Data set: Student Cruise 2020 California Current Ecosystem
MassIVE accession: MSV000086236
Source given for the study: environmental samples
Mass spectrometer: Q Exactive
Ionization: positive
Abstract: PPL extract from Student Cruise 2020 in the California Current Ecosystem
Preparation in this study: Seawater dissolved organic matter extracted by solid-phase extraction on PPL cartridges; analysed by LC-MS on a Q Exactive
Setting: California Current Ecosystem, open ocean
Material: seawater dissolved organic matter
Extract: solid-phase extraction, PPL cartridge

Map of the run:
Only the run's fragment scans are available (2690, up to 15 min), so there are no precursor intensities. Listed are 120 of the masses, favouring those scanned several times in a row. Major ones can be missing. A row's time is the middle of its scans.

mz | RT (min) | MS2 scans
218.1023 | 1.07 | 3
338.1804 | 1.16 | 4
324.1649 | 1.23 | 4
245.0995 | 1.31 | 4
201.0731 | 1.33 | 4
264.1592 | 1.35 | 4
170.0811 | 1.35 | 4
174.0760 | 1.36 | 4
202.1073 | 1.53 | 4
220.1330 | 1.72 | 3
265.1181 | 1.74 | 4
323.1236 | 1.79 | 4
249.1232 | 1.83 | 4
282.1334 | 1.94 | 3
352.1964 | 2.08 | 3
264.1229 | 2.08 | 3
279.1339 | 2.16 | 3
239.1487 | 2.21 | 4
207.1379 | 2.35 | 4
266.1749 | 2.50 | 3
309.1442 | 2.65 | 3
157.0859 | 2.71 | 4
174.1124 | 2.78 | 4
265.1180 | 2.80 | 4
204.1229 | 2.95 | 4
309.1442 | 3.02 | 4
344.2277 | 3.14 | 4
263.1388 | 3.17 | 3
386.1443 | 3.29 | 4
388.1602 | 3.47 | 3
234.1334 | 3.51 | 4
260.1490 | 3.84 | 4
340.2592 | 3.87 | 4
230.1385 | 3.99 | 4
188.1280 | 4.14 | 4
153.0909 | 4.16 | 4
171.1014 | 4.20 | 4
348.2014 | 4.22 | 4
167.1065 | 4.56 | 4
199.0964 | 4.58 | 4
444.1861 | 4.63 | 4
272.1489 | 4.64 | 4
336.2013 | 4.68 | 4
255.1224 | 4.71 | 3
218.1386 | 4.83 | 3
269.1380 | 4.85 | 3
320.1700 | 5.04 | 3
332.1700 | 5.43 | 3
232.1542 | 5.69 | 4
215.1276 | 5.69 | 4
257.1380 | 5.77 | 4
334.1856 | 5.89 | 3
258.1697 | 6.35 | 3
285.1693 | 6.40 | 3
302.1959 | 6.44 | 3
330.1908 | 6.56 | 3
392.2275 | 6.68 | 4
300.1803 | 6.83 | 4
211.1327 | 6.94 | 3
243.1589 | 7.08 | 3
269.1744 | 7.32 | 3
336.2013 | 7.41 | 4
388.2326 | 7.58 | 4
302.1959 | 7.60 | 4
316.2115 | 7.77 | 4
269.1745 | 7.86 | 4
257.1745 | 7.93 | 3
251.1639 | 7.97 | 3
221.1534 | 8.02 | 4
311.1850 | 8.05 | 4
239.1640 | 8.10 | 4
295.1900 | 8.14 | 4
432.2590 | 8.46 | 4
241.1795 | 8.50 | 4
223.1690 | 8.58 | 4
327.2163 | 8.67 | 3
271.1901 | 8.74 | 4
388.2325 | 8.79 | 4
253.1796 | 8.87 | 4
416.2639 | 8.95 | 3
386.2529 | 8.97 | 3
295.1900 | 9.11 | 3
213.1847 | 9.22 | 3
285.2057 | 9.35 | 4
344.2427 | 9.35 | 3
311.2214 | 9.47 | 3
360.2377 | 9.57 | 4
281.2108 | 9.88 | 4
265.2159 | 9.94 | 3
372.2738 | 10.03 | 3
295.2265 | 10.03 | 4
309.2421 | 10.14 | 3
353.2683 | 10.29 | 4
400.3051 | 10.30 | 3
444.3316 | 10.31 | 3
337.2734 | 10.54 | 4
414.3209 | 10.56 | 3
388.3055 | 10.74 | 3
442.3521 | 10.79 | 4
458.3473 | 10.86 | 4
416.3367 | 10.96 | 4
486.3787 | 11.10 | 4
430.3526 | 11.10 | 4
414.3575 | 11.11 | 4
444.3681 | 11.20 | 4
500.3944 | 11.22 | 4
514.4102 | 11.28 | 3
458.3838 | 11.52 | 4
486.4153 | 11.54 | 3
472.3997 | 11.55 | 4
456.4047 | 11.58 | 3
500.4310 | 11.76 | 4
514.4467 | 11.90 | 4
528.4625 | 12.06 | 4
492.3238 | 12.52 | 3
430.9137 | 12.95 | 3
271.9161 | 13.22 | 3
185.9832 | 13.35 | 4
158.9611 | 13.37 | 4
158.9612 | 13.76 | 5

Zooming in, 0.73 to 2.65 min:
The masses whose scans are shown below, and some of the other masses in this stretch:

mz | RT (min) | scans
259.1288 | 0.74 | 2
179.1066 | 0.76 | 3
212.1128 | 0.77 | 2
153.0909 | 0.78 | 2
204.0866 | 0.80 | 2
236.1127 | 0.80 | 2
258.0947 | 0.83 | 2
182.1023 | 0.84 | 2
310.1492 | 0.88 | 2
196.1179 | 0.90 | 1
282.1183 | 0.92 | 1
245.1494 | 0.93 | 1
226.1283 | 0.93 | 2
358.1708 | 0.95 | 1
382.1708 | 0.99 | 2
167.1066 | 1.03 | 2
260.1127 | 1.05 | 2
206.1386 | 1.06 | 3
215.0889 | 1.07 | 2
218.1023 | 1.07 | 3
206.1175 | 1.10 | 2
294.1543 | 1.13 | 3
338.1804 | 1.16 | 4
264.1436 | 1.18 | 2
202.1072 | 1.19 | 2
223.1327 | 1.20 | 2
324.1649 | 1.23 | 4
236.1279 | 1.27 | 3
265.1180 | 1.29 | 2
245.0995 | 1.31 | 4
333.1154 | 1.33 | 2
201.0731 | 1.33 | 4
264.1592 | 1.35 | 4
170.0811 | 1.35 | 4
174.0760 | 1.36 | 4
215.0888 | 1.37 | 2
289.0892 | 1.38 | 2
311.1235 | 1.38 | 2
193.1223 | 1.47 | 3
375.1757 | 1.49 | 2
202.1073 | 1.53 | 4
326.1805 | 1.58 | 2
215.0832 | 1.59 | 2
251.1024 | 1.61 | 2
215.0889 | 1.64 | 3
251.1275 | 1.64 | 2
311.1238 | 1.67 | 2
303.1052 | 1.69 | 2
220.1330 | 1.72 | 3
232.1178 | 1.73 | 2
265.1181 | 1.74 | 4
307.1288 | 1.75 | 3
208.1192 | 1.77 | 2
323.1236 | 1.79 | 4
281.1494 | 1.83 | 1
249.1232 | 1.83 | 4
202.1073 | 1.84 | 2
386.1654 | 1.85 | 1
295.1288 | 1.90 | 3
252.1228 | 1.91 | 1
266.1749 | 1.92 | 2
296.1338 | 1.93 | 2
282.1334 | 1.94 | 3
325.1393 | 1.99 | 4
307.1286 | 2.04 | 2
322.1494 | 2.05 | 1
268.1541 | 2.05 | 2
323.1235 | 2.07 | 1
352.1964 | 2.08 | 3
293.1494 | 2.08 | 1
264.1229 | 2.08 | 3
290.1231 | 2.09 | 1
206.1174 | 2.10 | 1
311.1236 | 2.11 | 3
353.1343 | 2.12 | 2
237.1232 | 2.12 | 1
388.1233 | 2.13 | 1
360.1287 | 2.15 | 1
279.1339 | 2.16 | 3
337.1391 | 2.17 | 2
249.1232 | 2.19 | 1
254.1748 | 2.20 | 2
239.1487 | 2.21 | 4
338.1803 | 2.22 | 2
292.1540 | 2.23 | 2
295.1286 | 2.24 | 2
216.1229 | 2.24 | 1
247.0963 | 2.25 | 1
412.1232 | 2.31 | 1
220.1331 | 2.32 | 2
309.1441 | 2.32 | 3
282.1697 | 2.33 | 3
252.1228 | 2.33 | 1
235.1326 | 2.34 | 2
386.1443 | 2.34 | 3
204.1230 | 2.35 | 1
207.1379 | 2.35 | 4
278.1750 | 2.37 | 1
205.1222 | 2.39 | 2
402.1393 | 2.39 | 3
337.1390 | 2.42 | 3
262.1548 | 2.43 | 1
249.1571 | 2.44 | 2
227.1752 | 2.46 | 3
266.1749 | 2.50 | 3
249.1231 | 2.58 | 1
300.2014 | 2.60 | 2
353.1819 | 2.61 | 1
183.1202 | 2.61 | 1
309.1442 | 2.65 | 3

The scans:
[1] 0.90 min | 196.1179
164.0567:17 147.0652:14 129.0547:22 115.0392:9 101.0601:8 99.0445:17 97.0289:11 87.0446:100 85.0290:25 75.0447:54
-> C7H18NO5+; most likely C7H14O5 as [M+NH4]+. No structure assigned. Confidence 0.97.
Ranked candidates for C7H14O5 [M+NH4]+:
- 4% 2-(dimethoxymethyl)oxolane-3,4-diol, COC(OC)C1OCC(O)C1O
- 3% 5-(hydroxymethyl)-2,4-dimethoxyoxolan-3-ol, COC1OC(CO)C(OC)C1O
- 3% 2-(hydroxymethyl)-4,5-dimethoxyoxolan-3-ol, COC1OC(CO)C(O)C1OC
- 90% none of these
Peaks:
- 75.0447 = C3H7O2+
- 85.0290 = C4H5O2+
- 87.0446 = C4H7O2+
- 97.0289 = C5H5O2+
- 99.0445 = C5H7O2+
- 101.0601 = C5H9O2+
- 115.0392 = C5H7O3+
- 129.0547 = C6H9O3+
- 147.0652 = C6H11O4+

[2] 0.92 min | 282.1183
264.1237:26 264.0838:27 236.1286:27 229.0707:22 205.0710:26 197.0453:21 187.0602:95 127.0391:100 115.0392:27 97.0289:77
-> C10H20NO8+; most likely C10H16O8 as [M+NH4]+. No structure assigned. Confidence 0.94.
Peaks:
- 97.0289 = C5H5O2+
- 115.0392 = C5H7O3+
- 127.0391 = C6H7O3+
- 187.0602 = C8H11O5+
- 197.0453 = C9H9O5+
- 205.0710 = C8H13O6+ loss of C2H7NO2
- 229.0707 = C10H13O6+ loss of 2 H2O + NH3

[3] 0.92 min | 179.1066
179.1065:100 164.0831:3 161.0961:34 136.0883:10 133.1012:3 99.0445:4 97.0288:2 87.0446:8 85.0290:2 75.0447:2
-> C11H15O2+; most likely C11H14O2 as [M+H]+. No structure assigned. Confidence 0.82.
Ranked candidates for C11H14O2 [M+H]+:
- 8% CC12CCC(=O)C=C1CCCC2=O
- 4% 4,7a-dimethyl-2,3,6,7-tetrahydroindene-1,5-dione, CC1=C2CCC(=O)C2(C)CCC1=O
- 3% 5-acetyl-4,6,6-trimethylcyclohexa-2,4-dien-1-one, CC(=O)C1=C(C)C=CC(=O)C1(C)C
- 85% none of these
Peaks:
- 75.0447 = C3H7O2+
- 85.0290 = C4H5O2+ loss of C7H10
- 87.0446 = C4H7O2+ loss of C7H8
- 97.0288 = C5H5O2+ loss of C6H10
- 99.0445 = C5H7O2+ loss of C6H8
- 136.0883 = C9H12O+•
- 161.0961 = C11H13O+ loss of H2O
- 179.1065 = precursor

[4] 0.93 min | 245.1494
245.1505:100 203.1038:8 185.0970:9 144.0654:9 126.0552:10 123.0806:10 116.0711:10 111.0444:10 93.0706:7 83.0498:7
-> The ion is C11H21N2O4+. Confidence 0.99.
Peaks:
- 83.0498 = C5H7O+
- 93.0706 = C7H9+
- 111.0444 = C6H7O2+
- 116.0711 = C5H10NO2+
- 126.0552 = C6H8NO2+
- 144.0654 = C6H10NO3+
- 245.1505 = precursor

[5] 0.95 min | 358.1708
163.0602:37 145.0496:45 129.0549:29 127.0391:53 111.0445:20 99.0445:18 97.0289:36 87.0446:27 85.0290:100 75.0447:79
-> C13H28NO10+; most likely C13H24O10 as [M+NH4]+. No structure assigned. Confidence 0.99.
Peaks:
- 75.0447 = C3H7O2+
- 85.0290 = C4H5O2+
- 87.0446 = C4H7O2+
- 97.0289 = C5H5O2+
- 99.0445 = C5H7O2+
- 111.0445 = C6H7O2+
- 127.0391 = C6H7O3+
- 129.0549 = C6H9O3+
- 145.0496 = C6H9O4+
- 163.0602 = C6H11O5+

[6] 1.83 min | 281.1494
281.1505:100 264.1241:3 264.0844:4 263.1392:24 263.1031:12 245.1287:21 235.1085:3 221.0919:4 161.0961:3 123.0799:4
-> The ion is C14H21N2O4+. Confidence 0.95.
Peaks:
- 161.0961 = C11H13O+
- 221.0919 = C11H13N2O3+ loss of C3H8O
- 235.1085 = C12H15N2O3+ loss of C2H6O
- 245.1287 = C14H17N2O2+ loss of 2 H2O
- 263.1392 = C14H19N2O3+ loss of H2O
- 264.1241 = C14H18NO4+ loss of NH3
- 281.1505 = precursor

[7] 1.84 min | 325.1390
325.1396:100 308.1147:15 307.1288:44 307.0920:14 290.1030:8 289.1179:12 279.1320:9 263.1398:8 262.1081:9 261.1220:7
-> The ion is C15H21N2O6+. Confidence 0.99.
Peaks:
- 262.1081 = C14H16NO4+ loss of CH5NO2
- 263.1398 = C14H19N2O3+ loss of CH2O3
- 289.1179 = C15H17N2O4+ loss of 2 H2O
- 290.1030 = C15H16NO5+ loss of H2O + NH3
- 307.1288 = C15H19N2O5+ loss of H2O
- 325.1396 = precursor

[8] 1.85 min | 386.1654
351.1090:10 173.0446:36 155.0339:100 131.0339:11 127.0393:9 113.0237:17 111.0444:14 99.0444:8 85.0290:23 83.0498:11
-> C14H28NO11+; most likely C14H24O11 as [M+NH4]+. No structure assigned. Confidence 0.99.
Peaks:
- 83.0498 = C5H7O+
- 85.0290 = C4H5O2+
- 99.0444 = C5H7O2+
- 111.0444 = C6H7O2+
- 113.0237 = C5H5O3+
- 127.0393 = C6H7O3+
- 131.0339 = C5H7O4+
- 155.0339 = C7H7O4+
- 173.0446 = C7H9O5+

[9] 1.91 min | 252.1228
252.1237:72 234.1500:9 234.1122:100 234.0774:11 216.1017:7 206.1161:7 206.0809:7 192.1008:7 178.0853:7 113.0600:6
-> C13H18NO4+; most likely C13H17NO4 as [M+H]+. No structure assigned. Confidence 0.86.
Peaks:
- 113.0600 = C6H9O2+
- 206.0809 = C11H12NO3+ loss of C2H6O
- 216.1017 = C13H14NO2+ loss of 2 H2O
- 234.1122 = C13H16NO3+ loss of H2O
- 252.1237 = precursor

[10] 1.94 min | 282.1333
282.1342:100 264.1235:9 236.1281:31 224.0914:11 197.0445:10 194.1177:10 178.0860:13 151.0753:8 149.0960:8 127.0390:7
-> C14H20NO5+; most likely C14H19NO5 as [M+H]+. No structure assigned. Confidence 0.92.
Peaks:
- 127.0390 = C6H7O3+
- 149.0960 = C10H13O+
- 151.0753 = C9H11O2+
- 178.0860 = C10H12NO2+
- 194.1177 = C11H16NO2+ loss of C3H4O3
- 197.0445 = C9H9O5+ loss of C5H11N
- 224.0914 = C11H14NO4+ loss of C3H6O
- 236.1281 = C13H18NO3+ loss of CH2O2
- 264.1235 = C14H18NO4+ loss of H2O
- 282.1342 = precursor

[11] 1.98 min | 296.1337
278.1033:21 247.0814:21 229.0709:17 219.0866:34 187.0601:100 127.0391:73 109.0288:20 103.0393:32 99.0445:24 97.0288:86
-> C11H22NO8+; most likely C11H18O8 as [M+NH4]+. No structure assigned. Confidence 0.96.
Peaks:
- 97.0288 = C5H5O2+
- 99.0445 = C5H7O2+
- 103.0393 = C4H7O3+
- 109.0288 = C6H5O2+
- 127.0391 = C6H7O3+
- 187.0601 = C8H11O5+
- 219.0866 = C9H15O6+ loss of C2H7NO2
- 229.0709 = C10H13O6+
- 247.0814 = C10H15O7+

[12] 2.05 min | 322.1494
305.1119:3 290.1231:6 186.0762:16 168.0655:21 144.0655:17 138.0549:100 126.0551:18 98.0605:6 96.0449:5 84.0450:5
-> C13H24NO8+; most likely C13H23NO8 as [M+H]+. No structure assigned. Confidence 0.98.
Peaks:
- 84.0450 = C4H6NO+
- 96.0449 = C5H6NO+
- 98.0605 = C5H8NO+
- 126.0551 = C6H8NO2+
- 138.0549 = C7H8NO2+
- 144.0655 = C6H10NO3+
- 168.0655 = C8H10NO3+
- 186.0762 = C8H12NO4+
- 290.1231 = C12H20NO7+ loss of CH4O

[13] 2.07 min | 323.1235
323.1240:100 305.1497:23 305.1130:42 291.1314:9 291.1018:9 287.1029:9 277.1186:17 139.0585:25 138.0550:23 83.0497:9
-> The ion is C15H19N2O6+. Confidence 0.98.
Peaks:
- 83.0497 = C5H7O+
- 138.0550 = C7H8NO2+
- 277.1186 = C14H17N2O4+ loss of CH2O2
- 287.1029 = C15H15N2O4+ loss of 2 H2O
- 305.1130 = C15H17N2O5+ loss of H2O
- 323.1240 = precursor

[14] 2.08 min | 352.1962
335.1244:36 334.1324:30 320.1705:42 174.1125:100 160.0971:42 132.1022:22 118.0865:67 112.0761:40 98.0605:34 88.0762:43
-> C15H30NO8+; most likely C15H29NO8 as [M+H]+. No structure assigned. Confidence 0.95. Class: Organooxygen compounds.
Peaks:
- 88.0762 = C4H10NO+
- 98.0605 = C5H8NO+
- 112.0761 = C6H10NO+
- 118.0865 = C5H12NO2+
- 132.1022 = C6H14NO2+
- 160.0971 = C7H14NO3+
- 174.1125 = C8H16NO3+
- 320.1705 = C14H26NO7+ loss of CH4O

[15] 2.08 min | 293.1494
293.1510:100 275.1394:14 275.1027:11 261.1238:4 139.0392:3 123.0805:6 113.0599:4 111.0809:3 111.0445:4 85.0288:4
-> The ion is C15H21N2O4+. Confidence 0.99.
Peaks:
- 85.0288 = C4H5O2+
- 111.0445 = C6H7O2+
- 111.0809 = C7H11O+
- 113.0599 = C6H9O2+
- 139.0392 = C7H7O3+
- 261.1238 = C14H17N2O3+ loss of CH4O
- 275.1394 = C15H19N2O3+ loss of H2O
- 293.1510 = precursor

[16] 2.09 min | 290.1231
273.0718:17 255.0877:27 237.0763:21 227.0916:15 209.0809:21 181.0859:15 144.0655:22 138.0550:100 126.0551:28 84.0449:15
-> The ion is C12H20NO7+. Confidence 0.99.
Peaks:
- 84.0449 = C4H6NO+
- 126.0551 = C6H8NO2+
- 138.0550 = C7H8NO2+
- 144.0655 = C6H10NO3+
- 181.0859 = C10H13O3+
- 209.0809 = C11H13O4+
- 227.0916 = C11H15O5+ loss of CH5NO2
- 237.0763 = C12H13O5+ loss of 2 H2O + NH3

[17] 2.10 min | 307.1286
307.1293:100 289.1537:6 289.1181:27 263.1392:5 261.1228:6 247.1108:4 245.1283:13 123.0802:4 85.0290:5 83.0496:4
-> The ion is C15H19N2O5+. Confidence 1.00.
Peaks:
- 83.0496 = C5H7O+
- 85.0290 = C4H5O2+
- 245.1283 = C14H17N2O2+ loss of CH2O3
- 261.1228 = C14H17N2O3+ loss of CH2O2
- 263.1392 = C14H19N2O3+ loss of CO2
- 289.1181 = C15H17N2O4+ loss of H2O
- 307.1293 = precursor

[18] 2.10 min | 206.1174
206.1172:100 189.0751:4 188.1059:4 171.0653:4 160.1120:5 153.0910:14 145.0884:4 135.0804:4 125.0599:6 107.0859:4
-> Best ion formula, uncertain: C12H16NO2+. Confidence 0.79.
Peaks:
- 107.0859 = C8H11+ loss of C4H5NO2
- 125.0599 = C7H9O2+ loss of C5H7N
- 135.0804 = C9H11O+ loss of C3H5NO
- 145.0884 = C10H11N+•
- 153.0910 = C9H13O2+ loss of C3H3N
- 160.1120 = C11H14N+ loss of CH2O2
- 206.1172 = precursor

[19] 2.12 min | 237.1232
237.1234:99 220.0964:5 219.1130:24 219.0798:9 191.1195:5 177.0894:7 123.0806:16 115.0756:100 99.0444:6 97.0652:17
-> The ion is C12H17N2O3+. Confidence 0.94.
Peaks:
- 97.0652 = C6H9O+
- 99.0444 = C5H7O2+
- 115.0756 = C6H11O2+
- 219.1130 = C12H15N2O2+ loss of H2O
- 220.0964 = C12H14NO3+ loss of NH3
- 237.1234 = precursor

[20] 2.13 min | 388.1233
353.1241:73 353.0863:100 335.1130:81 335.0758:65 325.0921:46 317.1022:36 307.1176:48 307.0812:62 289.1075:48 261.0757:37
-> C16H22NO10+; most likely C16H18O10 as [M+NH4]+. No structure assigned. Confidence 0.94.
Peaks:
- 261.0757 = C14H13O5+
- 307.0812 = C15H15O7+
- 325.0921 = C15H17O8+ loss of CH5NO2
- 335.0758 = C16H15O8+ loss of 2 H2O + NH3
- 353.0863 = C16H17O9+ loss of H2O + NH3

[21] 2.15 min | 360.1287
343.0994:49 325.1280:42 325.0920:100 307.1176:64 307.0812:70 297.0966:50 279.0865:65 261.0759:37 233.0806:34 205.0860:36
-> C15H22NO9+; most likely C15H18O9 as [M+NH4]+. No structure assigned. Confidence 0.99.
Peaks:
- 205.0860 = C12H13O3+
- 233.0806 = C13H13O4+
- 261.0759 = C14H13O5+
- 279.0865 = C14H15O6+
- 297.0966 = C14H17O7+ loss of CH5NO2
- 307.0812 = C15H15O7+ loss of 2 H2O + NH3
- 325.0920 = C15H17O8+ loss of H2O + NH3

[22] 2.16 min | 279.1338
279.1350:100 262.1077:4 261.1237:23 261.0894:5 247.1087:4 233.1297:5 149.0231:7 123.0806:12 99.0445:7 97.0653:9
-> Best ion formula, uncertain: C14H19N2O4+. Confidence 0.86.
Peaks:
- 97.0653 = C6H9O+
- 99.0445 = C5H7O2+
- 149.0231 = C8H5O3+
- 247.1087 = C13H15N2O3+ loss of CH4O
- 261.1237 = C14H17N2O3+ loss of H2O
- 262.1077 = C14H16NO4+ loss of NH3
- 279.1350 = precursor

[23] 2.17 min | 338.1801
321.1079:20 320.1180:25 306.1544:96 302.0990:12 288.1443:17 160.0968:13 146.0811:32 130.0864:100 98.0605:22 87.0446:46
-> C14H28NO8+; most likely C14H27NO8 as [M+H]+. No structure assigned. Confidence 0.96.
Peaks:
- 87.0446 = C4H7O2+
- 98.0605 = C5H8NO+
- 130.0864 = C6H12NO2+
- 146.0811 = C6H12NO3+
- 160.0968 = C7H14NO3+
- 288.1443 = C13H22NO6+
- 306.1544 = C13H24NO7+ loss of CH4O

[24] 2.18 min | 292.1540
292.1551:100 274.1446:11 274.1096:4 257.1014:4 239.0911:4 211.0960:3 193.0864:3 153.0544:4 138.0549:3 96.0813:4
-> The ion is C16H22NO4+. Confidence 0.95.
Peaks:
- 96.0813 = C6H10N+
- 138.0549 = C7H8NO2+
- 153.0544 = C8H9O3+
- 193.0864 = C11H13O3+ loss of C5H9NO
- 211.0960 = C11H15O4+ loss of C5H7N
- 274.1446 = C16H20NO3+ loss of H2O
- 292.1551 = precursor

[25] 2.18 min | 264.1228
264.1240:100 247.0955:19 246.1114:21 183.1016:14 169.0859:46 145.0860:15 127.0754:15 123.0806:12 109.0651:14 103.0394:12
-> The ion is C14H18NO4+. Confidence 1.00.
Peaks:
- 103.0394 = C4H7O3+
- 109.0651 = C7H9O+
- 127.0754 = C7H11O2+
- 145.0860 = C7H13O3+
- 169.0859 = C9H13O3+ loss of C5H5NO
- 183.1016 = C10H15O3+ loss of C4H3NO
- 264.1240 = precursor

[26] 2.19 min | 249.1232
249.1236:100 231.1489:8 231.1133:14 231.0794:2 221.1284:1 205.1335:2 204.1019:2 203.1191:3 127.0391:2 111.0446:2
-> The ion is C13H17N2O3+. Confidence 0.92.
Peaks:
- 111.0446 = C6H7O2+
- 127.0391 = C6H7O3+
- 204.1019 = C12H14NO2+ loss of CH3NO
- 205.1335 = C12H17N2O+ loss of CO2
- 221.1284 = C12H17N2O2+ loss of CO
- 231.1133 = C13H15N2O2+ loss of H2O
- 249.1236 = precursor

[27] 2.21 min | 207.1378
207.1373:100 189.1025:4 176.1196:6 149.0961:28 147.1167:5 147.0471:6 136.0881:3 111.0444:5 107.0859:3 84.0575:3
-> The ion is C13H19O2+. Confidence 0.98.
Peaks:
- 107.0859 = C8H11+
- 111.0444 = C6H7O2+ loss of C7H12
- 136.0881 = C9H12O+•
- 147.1167 = C11H15+ loss of C2H4O2
- 149.0961 = C10H13O+ loss of C3H6O
- 176.1196 = C12H16O+•
- 207.1373 = precursor

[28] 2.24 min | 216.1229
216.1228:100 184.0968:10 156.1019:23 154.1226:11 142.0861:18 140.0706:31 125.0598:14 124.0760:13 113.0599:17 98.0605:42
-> The ion is C10H18NO4+. Confidence 1.00.
Peaks:
- 98.0605 = C5H8NO+
- 113.0599 = C6H9O2+
- 124.0760 = C7H10NO+ loss of C3H8O3
- 125.0598 = C7H9O2+ loss of C3H9NO2
- 140.0706 = C7H10NO2+ loss of C3H8O2
- 142.0861 = C7H12NO2+ loss of C3H6O2
- 154.1226 = C9H16NO+ loss of CH2O3
- 156.1019 = C8H14NO2+ loss of C2H4O2
- 184.0968 = C9H14NO3+ loss of CH4O
- 216.1228 = precursor

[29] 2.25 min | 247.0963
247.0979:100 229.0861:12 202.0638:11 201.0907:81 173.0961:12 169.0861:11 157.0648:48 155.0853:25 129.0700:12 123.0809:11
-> The ion is C14H15O4+. Confidence 1.00.
Peaks:
- 129.0700 = C10H9+
- 155.0853 = C12H11+ loss of C2H4O4
- 157.0648 = C11H9O+ loss of C3H6O3
- 173.0961 = C12H13O+ loss of C2H2O3
- 201.0907 = C13H13O2+ loss of CH2O2
- 229.0861 = C14H13O3+ loss of H2O
- 247.0979 = precursor

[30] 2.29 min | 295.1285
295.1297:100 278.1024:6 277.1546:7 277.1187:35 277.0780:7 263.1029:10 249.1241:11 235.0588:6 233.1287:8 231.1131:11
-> The ion is C14H19N2O5+. Confidence 1.00.
Peaks:
- 231.1131 = C13H15N2O2+ loss of CH2O2 + H2O
- 233.1287 = C13H17N2O2+ loss of CH2O3
- 249.1241 = C13H17N2O3+ loss of CH2O2
- 263.1029 = C13H15N2O4+ loss of CH4O
- 277.1187 = C14H17N2O4+ loss of H2O
- 278.1024 = C14H16NO5+ loss of NH3
- 295.1297 = precursor

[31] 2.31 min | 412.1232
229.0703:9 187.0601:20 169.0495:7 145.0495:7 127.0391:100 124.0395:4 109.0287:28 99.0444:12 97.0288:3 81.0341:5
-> The ion is C18H22NO10+. Confidence 0.98.
Peaks:
- 81.0341 = C5H5O+
- 99.0444 = C5H7O2+
- 109.0287 = C6H5O2+
- 127.0391 = C6H7O3+
- 145.0495 = C6H9O4+
- 169.0495 = C8H9O4+
- 187.0601 = C8H11O5+
- 229.0703 = C10H13O6+

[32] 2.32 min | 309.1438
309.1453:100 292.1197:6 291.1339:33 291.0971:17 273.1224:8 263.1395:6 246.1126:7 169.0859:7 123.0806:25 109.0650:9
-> The ion is C15H21N2O5+. Confidence 0.99.
Peaks:
- 109.0650 = C7H9O+
- 169.0859 = C9H13O3+
- 246.1126 = C14H16NO3+ loss of CH5NO2
- 263.1395 = C14H19N2O3+ loss of CH2O2
- 291.1339 = C15H19N2O4+ loss of H2O
- 309.1453 = precursor

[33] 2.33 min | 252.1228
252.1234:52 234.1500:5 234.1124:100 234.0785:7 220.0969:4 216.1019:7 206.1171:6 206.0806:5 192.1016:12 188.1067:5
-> C13H18NO4+; most likely C13H17NO4 as [M+H]+. No structure assigned. Confidence 0.89.
Peaks:
- 188.1067 = C12H14NO+ loss of CH2O2 + H2O
- 192.1016 = C11H14NO2+ loss of C2H4O2
- 206.0806 = C11H12NO3+ loss of C2H6O
- 206.1171 = C12H16NO2+ loss of CH2O2
- 216.1019 = C13H14NO2+ loss of 2 H2O
- 220.0969 = C12H14NO3+ loss of CH4O
- 234.1124 = C13H16NO3+ loss of H2O
- 252.1234 = precursor

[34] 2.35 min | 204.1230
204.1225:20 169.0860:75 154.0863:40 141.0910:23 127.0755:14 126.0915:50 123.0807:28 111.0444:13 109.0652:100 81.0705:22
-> The ion is C9H18NO4+. Confidence 1.00.
Peaks:
- 81.0705 = C6H9+
- 109.0652 = C7H9O+
- 111.0444 = C6H7O2+
- 127.0755 = C7H11O2+ loss of C2H7NO2
- 141.0910 = C8H13O2+ loss of CH5NO2
- 154.0863 = C8H12NO2+
- 169.0860 = C9H13O3+ loss of H2O + NH3
- 204.1225 = precursor

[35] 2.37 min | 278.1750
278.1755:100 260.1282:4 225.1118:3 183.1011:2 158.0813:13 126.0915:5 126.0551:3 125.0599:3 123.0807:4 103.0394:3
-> The ion is C16H24NO3+. Confidence 0.99.
Peaks:
- 103.0394 = C4H7O3+
- 125.0599 = C7H9O2+
- 126.0551 = C6H8NO2+
- 126.0915 = C7H12NO+
- 158.0813 = C7H12NO3+
- 183.1011 = C10H15O3+ loss of C6H9N
- 278.1755 = precursor

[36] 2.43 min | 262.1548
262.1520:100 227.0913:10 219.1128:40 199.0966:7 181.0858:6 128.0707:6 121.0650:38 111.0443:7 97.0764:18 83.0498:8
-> Fragments with one fitting formula: 128.0707 C6H10NO2+, 121.0650 C8H9O+, 111.0443 C6H7O2+, 97.0764 C5H9N2+. Formula candidates: C14H20N3O2+, score 0.28.

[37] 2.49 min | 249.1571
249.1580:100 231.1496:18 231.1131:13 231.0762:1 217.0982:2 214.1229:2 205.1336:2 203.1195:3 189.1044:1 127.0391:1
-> The ion is C12H22N2NaO2+. Another ion of the same compound would help confirm this.

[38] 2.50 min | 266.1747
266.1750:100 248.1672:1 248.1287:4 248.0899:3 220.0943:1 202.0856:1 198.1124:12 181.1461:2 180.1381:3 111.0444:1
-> C15H24NO3+; most likely C15H23NO3 as [M+H]+. No structure assigned. A better scan would help confirm this. Confidence 0.78.
Ranked candidates for C15H23NO3 [M+H]+:
- 19% Etilefrine pivalate, CCNCC(O)c1cccc(OC(=O)C(C)(C)C)c1
- 4% COCCCN1CC(C)(C)Oc2ccc(CO)cc21
- 77% none of these
Peaks:
- 111.0444 = C6H7O2+
- 180.1381 = C11H18NO+ loss of C4H6O2
- 198.1124 = C10H16NO3+ loss of C5H8
- 266.1750 = precursor

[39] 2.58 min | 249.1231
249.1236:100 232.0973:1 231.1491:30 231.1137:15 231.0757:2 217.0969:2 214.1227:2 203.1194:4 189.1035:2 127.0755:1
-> The ion is C13H17N2O3+.

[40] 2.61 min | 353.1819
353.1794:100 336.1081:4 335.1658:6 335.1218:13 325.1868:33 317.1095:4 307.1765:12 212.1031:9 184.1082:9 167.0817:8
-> Mass differences fit CO to 325.1868, CH2O2 to 307.1765. Fragments with one fitting formula: 167.0817 C8H11N2O2+.

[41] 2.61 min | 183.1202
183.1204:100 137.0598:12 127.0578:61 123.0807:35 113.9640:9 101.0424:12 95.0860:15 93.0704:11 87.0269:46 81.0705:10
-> Best ion formula, uncertain: C11H19S+. Confidence 0.76.
Peaks:
- 81.0705 = C6H9+
- 87.0269 = C4H7S+ loss of C7H12
- 93.0704 = C7H9+ loss of C4H10S
- 95.0860 = C7H11+ loss of C4H8S
- 101.0424 = C5H9S+ loss of C6H10
- 127.0578 = C7H11S+ loss of C4H8
- 183.1204 = precursor

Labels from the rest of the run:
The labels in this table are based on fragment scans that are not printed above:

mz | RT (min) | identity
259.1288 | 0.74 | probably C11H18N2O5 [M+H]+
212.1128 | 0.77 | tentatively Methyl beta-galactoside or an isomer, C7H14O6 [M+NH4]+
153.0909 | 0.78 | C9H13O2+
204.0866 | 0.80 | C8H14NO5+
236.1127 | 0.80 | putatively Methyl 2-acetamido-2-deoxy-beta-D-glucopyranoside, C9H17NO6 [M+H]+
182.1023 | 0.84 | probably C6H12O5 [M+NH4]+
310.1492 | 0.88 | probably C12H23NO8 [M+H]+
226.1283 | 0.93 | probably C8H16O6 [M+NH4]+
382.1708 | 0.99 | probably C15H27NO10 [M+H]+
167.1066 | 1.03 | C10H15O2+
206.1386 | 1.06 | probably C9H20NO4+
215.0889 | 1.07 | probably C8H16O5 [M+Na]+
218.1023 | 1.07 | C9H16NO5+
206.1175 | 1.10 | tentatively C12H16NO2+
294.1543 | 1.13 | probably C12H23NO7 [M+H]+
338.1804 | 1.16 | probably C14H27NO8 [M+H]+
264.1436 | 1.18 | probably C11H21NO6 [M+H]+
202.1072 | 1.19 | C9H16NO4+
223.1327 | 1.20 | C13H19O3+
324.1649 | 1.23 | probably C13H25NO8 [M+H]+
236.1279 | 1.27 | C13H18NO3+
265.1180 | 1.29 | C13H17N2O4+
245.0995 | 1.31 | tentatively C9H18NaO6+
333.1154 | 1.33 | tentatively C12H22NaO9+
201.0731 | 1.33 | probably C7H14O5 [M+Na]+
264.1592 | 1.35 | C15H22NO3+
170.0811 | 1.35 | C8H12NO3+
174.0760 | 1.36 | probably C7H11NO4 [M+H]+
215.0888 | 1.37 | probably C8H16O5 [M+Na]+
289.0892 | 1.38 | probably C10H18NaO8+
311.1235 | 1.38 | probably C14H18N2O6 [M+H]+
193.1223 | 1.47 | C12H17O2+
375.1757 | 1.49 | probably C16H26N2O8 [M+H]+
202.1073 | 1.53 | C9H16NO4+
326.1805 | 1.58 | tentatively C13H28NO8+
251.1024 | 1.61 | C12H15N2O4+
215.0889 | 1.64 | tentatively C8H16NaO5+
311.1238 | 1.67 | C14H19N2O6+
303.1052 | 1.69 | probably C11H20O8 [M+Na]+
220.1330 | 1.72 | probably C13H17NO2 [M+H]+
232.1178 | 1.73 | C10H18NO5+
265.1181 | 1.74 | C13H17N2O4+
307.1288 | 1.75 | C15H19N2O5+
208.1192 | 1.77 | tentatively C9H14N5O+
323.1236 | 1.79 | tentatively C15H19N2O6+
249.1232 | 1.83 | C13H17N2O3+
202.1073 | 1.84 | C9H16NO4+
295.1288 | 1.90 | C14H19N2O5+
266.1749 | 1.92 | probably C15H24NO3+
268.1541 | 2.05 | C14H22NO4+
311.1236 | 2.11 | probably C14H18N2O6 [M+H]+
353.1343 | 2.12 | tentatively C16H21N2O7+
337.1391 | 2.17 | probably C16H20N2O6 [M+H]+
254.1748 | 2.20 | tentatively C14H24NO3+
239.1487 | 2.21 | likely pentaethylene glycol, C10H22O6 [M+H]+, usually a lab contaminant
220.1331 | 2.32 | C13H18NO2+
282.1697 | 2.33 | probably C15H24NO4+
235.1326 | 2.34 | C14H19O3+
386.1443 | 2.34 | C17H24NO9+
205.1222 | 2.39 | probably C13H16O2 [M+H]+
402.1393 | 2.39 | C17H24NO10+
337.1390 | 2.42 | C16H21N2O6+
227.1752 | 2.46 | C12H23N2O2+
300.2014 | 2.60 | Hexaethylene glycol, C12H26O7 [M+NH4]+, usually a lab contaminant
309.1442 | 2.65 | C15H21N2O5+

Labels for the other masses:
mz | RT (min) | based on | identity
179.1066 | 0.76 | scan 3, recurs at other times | probably C11H14O2 [M+H]+ (perhaps background, or a peak's tail)
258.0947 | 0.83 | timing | probably [M+Na]+ of the molecule that gives 236.1127 (C9H17NO6)
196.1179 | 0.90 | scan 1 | probably C7H14O5 [M+NH4]+
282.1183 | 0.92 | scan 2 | probably C10H16O8 [M+NH4]+
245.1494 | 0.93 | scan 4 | C11H21N2O4+
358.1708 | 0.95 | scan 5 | probably C13H24O10 [M+NH4]+
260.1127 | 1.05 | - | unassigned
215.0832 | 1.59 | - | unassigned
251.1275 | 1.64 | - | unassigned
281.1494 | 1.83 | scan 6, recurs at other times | C14H21N2O4+ (perhaps background, or a peak's tail)
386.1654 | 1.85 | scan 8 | probably C14H24O11 [M+NH4]+
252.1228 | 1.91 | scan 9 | probably C13H17NO4 [M+H]+
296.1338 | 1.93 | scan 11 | probably C11H18O8 [M+NH4]+
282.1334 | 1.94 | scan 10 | probably C14H19NO5 [M+H]+
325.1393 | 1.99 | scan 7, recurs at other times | C15H21N2O6+ (perhaps background, or a peak's tail)
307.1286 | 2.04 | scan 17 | C15H19N2O5+
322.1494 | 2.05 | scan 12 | probably C13H23NO8 [M+H]+
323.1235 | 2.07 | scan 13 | C15H19N2O6+
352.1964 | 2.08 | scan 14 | probably C15H29NO8 [M+H]+
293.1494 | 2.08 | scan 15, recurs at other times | C15H21N2O4+ (perhaps background, or a peak's tail)
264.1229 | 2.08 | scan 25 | C14H18NO4+
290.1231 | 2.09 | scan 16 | C12H20NO7+
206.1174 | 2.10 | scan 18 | tentatively C12H16NO2+
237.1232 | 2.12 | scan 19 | C12H17N2O3+
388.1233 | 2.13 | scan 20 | probably C16H18O10 [M+NH4]+
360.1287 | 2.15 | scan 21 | probably C15H18O9 [M+NH4]+
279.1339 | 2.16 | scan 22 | tentatively C14H19N2O4+
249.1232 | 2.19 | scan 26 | C13H17N2O3+
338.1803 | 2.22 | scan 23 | probably C14H27NO8 [M+H]+
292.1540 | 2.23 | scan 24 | C16H22NO4+
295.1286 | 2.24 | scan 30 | C14H19N2O5+
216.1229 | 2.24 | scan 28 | C10H18NO4+
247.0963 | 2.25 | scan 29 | C14H15O4+
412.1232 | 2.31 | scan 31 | C18H22NO10+
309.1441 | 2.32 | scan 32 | C15H21N2O5+
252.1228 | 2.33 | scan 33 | probably C13H17NO4 [M+H]+
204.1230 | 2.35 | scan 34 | C9H18NO4+
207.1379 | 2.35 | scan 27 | C13H19O2+
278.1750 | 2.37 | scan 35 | C16H24NO3+
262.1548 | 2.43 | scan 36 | unassigned
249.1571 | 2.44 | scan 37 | probably C12H22N2NaO2+
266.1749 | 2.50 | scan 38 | probably C15H23NO3 [M+H]+
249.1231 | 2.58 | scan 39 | probably C13H17N2O3+
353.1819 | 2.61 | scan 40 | unassigned
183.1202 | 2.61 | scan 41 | tentatively C11H19S+

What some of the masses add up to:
- At 0.80 min, 2 masses probably come from one molecule, putatively Methyl 2-acetamido-2-deoxy-beta-D-glucopyranoside (C9H17NO6): 236.1127 [M+H]+ and 258.0947 [M+Na]+.